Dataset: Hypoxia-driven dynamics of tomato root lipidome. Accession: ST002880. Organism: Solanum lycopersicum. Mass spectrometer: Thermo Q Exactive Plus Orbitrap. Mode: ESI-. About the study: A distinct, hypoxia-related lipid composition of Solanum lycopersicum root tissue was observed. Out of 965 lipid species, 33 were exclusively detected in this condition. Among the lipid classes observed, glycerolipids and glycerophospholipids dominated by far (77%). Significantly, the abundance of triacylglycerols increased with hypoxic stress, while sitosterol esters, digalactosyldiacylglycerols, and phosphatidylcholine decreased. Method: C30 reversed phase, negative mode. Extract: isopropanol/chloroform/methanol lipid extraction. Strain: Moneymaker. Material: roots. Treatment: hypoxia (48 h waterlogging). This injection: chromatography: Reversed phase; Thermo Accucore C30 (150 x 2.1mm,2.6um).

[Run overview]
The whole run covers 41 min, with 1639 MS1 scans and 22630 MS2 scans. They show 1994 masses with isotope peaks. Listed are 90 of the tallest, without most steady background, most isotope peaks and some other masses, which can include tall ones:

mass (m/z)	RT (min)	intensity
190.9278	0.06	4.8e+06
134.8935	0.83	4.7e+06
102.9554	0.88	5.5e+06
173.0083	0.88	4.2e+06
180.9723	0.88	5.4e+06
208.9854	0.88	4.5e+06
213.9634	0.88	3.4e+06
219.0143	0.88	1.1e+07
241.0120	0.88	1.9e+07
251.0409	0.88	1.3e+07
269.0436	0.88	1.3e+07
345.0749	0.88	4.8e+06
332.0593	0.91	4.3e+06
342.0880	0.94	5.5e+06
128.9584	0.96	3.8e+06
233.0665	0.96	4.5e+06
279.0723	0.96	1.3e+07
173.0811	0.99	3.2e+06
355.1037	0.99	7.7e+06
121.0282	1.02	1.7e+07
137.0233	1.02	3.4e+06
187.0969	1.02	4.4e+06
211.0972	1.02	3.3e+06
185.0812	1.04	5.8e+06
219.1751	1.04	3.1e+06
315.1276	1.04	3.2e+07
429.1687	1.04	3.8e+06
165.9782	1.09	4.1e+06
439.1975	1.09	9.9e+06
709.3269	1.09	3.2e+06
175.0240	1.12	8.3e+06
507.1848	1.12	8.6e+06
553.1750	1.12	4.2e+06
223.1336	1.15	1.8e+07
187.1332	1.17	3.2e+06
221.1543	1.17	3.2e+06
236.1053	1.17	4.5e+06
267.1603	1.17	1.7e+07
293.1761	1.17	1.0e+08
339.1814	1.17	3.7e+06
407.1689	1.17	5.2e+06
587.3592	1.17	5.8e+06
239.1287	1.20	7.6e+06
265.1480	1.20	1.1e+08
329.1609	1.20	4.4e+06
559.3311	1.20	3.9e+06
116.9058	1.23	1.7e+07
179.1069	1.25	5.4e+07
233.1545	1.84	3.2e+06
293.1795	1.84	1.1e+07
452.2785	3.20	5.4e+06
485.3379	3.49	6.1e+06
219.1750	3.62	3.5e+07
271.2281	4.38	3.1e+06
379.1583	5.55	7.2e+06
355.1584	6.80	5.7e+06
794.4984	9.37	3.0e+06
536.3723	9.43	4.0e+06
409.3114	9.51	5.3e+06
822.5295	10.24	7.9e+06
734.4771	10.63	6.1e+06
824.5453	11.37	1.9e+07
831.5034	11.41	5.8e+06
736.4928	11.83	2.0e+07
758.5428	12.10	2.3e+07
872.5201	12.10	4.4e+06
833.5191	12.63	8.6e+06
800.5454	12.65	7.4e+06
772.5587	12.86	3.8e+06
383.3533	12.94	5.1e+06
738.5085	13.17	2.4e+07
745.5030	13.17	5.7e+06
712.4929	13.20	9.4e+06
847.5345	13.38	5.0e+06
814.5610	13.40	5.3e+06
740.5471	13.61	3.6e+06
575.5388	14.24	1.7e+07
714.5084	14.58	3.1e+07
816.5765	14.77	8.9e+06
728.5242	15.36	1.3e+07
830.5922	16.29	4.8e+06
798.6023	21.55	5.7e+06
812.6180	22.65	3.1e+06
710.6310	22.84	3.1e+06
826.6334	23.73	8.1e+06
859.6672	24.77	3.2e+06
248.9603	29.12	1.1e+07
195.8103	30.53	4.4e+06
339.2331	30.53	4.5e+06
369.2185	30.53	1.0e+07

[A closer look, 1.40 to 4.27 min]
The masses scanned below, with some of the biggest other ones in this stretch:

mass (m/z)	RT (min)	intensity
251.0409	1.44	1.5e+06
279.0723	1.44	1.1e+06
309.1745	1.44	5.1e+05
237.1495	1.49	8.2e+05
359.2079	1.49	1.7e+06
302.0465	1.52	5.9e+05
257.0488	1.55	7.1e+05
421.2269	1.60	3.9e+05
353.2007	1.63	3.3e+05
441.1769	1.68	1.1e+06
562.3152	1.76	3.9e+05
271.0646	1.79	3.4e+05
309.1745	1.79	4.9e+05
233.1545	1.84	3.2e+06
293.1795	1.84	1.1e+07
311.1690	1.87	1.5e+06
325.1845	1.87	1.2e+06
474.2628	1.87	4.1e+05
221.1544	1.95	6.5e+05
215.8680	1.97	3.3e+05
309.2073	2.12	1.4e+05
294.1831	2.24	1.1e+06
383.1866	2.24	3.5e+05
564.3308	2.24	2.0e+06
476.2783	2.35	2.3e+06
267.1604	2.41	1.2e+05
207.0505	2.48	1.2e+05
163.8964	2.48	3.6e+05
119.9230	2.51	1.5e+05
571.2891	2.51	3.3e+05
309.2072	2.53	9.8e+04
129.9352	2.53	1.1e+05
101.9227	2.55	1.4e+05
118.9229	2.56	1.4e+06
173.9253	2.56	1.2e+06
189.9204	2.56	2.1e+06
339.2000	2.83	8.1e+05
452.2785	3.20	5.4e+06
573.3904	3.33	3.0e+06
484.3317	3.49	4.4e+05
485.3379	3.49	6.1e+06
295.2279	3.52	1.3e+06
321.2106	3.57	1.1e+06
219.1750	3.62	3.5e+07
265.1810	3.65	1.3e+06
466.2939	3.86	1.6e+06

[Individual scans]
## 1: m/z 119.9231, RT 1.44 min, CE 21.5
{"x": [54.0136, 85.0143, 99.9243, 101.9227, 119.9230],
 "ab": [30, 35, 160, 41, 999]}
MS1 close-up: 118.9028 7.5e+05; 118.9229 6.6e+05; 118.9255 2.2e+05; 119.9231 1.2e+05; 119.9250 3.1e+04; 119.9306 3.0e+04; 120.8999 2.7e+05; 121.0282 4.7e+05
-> Likely inorganic or metal-containing ion.

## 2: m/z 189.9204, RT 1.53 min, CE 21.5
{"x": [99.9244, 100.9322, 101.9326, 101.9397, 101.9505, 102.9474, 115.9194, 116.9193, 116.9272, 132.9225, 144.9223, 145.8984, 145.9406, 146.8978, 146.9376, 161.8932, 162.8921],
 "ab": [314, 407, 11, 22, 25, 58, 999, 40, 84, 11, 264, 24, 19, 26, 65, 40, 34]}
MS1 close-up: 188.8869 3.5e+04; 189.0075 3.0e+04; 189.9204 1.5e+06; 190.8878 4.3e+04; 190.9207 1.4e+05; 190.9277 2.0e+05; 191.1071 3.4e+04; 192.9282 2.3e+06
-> Likely inorganic or metal-containing ion.

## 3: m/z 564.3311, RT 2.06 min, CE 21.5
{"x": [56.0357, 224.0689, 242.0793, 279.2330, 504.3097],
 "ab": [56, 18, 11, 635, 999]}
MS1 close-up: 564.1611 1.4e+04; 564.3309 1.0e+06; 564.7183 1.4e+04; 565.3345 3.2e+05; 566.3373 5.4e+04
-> Lipid: LPC 18:2 (C26H50NO7P, [M+HCOO]-). Double-bond position and branching are not determined.
Fragment ions: 504.3097 = C25H47NO7P- (C2H4O2 lost); 279.2330 = C18H31O2-

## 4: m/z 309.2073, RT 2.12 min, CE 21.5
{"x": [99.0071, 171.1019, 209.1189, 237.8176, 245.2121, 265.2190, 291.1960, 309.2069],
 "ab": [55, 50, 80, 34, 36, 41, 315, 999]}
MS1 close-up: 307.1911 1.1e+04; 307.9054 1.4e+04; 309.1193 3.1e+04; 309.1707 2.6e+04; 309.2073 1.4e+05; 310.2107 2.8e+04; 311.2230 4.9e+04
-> Likely formula C18H30O4 ([M-H]-, ion C18H29O4-).
Fragment ions: 309.2069 = C18H29O4- (precursor); 291.1960 = C18H27O3- (H2O lost); 209.1189 = C12H17O3-; 171.1019 = C9H15O3-

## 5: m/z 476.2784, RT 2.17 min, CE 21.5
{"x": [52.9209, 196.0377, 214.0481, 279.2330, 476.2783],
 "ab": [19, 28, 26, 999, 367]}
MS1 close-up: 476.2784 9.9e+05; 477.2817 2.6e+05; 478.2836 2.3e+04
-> Likely formula C23H44NO7P ([M-H]-, ion C23H43NO7P-).
Fragment ions: 476.2783 = C23H43NO7P- (precursor); 279.2330 = C18H31O2-

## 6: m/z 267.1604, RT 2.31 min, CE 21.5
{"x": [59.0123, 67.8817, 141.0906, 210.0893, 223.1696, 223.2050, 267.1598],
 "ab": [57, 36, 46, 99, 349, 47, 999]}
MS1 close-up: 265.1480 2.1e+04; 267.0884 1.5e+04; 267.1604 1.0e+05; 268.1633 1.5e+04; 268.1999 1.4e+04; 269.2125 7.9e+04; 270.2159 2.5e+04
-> Composition C15H23O4-; not identified further.
Fragment ions: 267.1598 = C15H23O4- (precursor); 223.1696 = C14H23O2- (CO2 lost); 210.0893 = C11H14O4-•

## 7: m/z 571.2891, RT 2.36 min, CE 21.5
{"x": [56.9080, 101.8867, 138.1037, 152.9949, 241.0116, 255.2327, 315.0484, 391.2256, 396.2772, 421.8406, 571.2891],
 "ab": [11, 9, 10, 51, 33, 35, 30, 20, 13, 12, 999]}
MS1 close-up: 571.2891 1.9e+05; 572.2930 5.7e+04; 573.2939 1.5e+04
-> Fragments are those of a lysophosphatidylinositol. Mass fits LPI 16:0, C25H49O12P, as [M-H]-. The spectrum gives chain length, not branching or attachment site.
Fragment ions: 571.2891 = C25H48O12P- (precursor); 391.2256 = C19H36O6P-; 315.0484 = C9H16O10P-; 255.2327 = C16H31O2-; 241.0116 = C6H10O8P-; 152.9949 = C3H6O5P-

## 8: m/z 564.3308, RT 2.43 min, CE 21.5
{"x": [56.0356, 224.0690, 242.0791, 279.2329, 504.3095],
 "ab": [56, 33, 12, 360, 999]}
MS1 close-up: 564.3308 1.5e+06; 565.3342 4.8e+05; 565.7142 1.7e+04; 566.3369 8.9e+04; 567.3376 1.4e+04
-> [M+HCOO]- of LPC 18:2, C26H50NO7P (rule-based lipid annotation). Double-bond position and branching are not determined.
Fragment ions: 504.3095 = C25H47NO7P- (C2H4O2 lost); 279.2329 = C18H31O2-

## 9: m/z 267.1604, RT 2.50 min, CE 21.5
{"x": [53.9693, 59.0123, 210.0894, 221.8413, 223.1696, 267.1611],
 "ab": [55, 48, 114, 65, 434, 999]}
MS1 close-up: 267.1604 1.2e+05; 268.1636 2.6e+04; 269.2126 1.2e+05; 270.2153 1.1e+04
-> Composition C15H23O4-; not identified further.
Fragment ions: 267.1611 = C15H23O4- (precursor); 223.1696 = C14H23O2- (CO2 lost); 210.0894 = C11H14O4-•

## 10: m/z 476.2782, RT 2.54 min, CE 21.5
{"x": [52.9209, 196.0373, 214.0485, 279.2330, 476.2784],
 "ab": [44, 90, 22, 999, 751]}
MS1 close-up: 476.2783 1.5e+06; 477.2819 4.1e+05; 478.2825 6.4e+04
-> Likely formula C23H44NO7P ([M-H]-, ion C23H43NO7P-).
Fragment ions: 476.2784 = C23H43NO7P- (precursor); 279.2330 = C18H31O2-; 196.0373 = C5H11NO5P-

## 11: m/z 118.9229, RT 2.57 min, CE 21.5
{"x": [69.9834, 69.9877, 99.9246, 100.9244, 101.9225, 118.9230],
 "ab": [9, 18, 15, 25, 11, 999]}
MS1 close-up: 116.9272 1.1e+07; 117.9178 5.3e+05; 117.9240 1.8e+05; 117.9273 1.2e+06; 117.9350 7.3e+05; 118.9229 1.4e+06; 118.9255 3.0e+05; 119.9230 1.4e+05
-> Likely inorganic or metal-containing ion.

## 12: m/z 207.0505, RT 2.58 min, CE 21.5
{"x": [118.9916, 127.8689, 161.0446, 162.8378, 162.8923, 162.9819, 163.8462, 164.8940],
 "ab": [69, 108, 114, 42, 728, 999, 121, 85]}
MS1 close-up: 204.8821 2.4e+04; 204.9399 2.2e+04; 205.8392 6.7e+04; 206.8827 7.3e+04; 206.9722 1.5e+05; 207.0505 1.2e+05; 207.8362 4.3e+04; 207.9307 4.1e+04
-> Likely inorganic or metal-containing ion. The spectrum may be mixed.

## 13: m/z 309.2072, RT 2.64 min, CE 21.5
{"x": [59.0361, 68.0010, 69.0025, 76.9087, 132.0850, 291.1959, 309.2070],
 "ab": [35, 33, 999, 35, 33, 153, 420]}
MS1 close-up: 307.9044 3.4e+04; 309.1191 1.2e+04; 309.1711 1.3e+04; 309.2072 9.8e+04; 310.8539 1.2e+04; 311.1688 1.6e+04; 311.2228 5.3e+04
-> Composition C18H29O4-; not identified further. This scan alone may not settle the call. Some main peaks are unassigned, so the spectrum may be mixed.

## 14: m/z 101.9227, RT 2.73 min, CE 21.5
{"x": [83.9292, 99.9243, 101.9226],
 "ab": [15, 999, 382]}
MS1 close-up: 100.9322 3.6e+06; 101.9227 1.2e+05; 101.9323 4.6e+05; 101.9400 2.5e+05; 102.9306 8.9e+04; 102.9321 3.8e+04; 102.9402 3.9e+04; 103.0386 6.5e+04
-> Likely inorganic or metal-containing ion. This scan alone may not settle the call. The spectrum may be mixed.

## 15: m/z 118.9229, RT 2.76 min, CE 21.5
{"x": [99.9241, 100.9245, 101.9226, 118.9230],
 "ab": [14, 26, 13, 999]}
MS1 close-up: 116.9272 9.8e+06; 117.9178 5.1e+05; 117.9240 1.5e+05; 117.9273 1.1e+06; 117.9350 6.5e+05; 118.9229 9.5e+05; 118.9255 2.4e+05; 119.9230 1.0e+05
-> Likely inorganic or metal-containing ion.

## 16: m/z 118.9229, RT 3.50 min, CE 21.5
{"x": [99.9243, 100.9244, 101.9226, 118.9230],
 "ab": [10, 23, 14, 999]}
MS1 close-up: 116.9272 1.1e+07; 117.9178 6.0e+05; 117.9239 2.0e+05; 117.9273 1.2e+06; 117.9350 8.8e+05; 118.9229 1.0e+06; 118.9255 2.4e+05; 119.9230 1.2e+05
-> Likely inorganic or metal-containing ion.

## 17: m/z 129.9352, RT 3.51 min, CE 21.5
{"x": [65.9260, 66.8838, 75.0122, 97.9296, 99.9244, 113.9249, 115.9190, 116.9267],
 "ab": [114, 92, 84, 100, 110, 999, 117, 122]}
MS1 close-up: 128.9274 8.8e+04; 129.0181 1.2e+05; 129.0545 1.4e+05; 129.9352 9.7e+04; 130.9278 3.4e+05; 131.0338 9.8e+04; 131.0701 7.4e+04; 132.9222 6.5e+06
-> Likely inorganic or metal-containing ion.

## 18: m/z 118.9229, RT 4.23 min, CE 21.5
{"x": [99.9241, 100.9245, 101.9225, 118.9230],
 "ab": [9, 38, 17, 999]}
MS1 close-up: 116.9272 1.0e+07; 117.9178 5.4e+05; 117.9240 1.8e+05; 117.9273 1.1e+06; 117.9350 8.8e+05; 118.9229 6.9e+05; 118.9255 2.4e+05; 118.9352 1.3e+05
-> Likely inorganic or metal-containing ion.

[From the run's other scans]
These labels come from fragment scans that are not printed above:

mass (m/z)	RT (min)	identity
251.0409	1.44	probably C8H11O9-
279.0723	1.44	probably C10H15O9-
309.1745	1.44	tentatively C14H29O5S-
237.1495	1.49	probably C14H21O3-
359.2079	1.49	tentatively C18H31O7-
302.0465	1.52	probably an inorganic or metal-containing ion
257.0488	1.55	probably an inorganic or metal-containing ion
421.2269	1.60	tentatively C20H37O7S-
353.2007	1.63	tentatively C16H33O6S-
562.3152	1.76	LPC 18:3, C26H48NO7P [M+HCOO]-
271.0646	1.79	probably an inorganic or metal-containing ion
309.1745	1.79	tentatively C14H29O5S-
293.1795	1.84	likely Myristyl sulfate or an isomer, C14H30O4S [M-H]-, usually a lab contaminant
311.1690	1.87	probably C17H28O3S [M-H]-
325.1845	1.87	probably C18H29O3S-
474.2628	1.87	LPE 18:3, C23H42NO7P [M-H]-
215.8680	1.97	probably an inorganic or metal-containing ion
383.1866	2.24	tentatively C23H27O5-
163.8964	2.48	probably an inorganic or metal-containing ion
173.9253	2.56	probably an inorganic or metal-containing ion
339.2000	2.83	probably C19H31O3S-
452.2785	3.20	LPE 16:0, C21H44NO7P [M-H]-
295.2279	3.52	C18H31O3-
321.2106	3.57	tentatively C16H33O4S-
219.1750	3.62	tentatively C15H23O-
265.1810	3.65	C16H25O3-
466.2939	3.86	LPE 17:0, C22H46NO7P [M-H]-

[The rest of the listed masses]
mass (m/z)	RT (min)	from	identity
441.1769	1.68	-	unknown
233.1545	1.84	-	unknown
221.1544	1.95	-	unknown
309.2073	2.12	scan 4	probably C18H30O4 [M-H]-
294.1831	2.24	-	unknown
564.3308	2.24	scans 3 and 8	LPC 18:2, C26H50NO7P [M+HCOO]-
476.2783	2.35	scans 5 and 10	probably C23H44NO7P [M-H]-
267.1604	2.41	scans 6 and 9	C15H23O4-
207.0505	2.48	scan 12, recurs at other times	probably an inorganic or metal-containing ion (perhaps background, or a peak's tail)
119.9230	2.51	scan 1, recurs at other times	probably an inorganic or metal-containing ion (perhaps background, or a peak's tail)
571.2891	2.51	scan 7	LPI 16:0, C25H49O12P [M-H]-
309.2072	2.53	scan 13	probably C18H29O4- (the spectrum may be mixed)
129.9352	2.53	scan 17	probably an inorganic or metal-containing ion
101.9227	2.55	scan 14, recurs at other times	probably an inorganic or metal-containing ion (perhaps background, or a peak's tail)
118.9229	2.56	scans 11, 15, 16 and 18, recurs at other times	probably an inorganic or metal-containing ion (perhaps background, or a peak's tail)
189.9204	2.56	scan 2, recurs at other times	probably an inorganic or metal-containing ion (perhaps background, or a peak's tail)
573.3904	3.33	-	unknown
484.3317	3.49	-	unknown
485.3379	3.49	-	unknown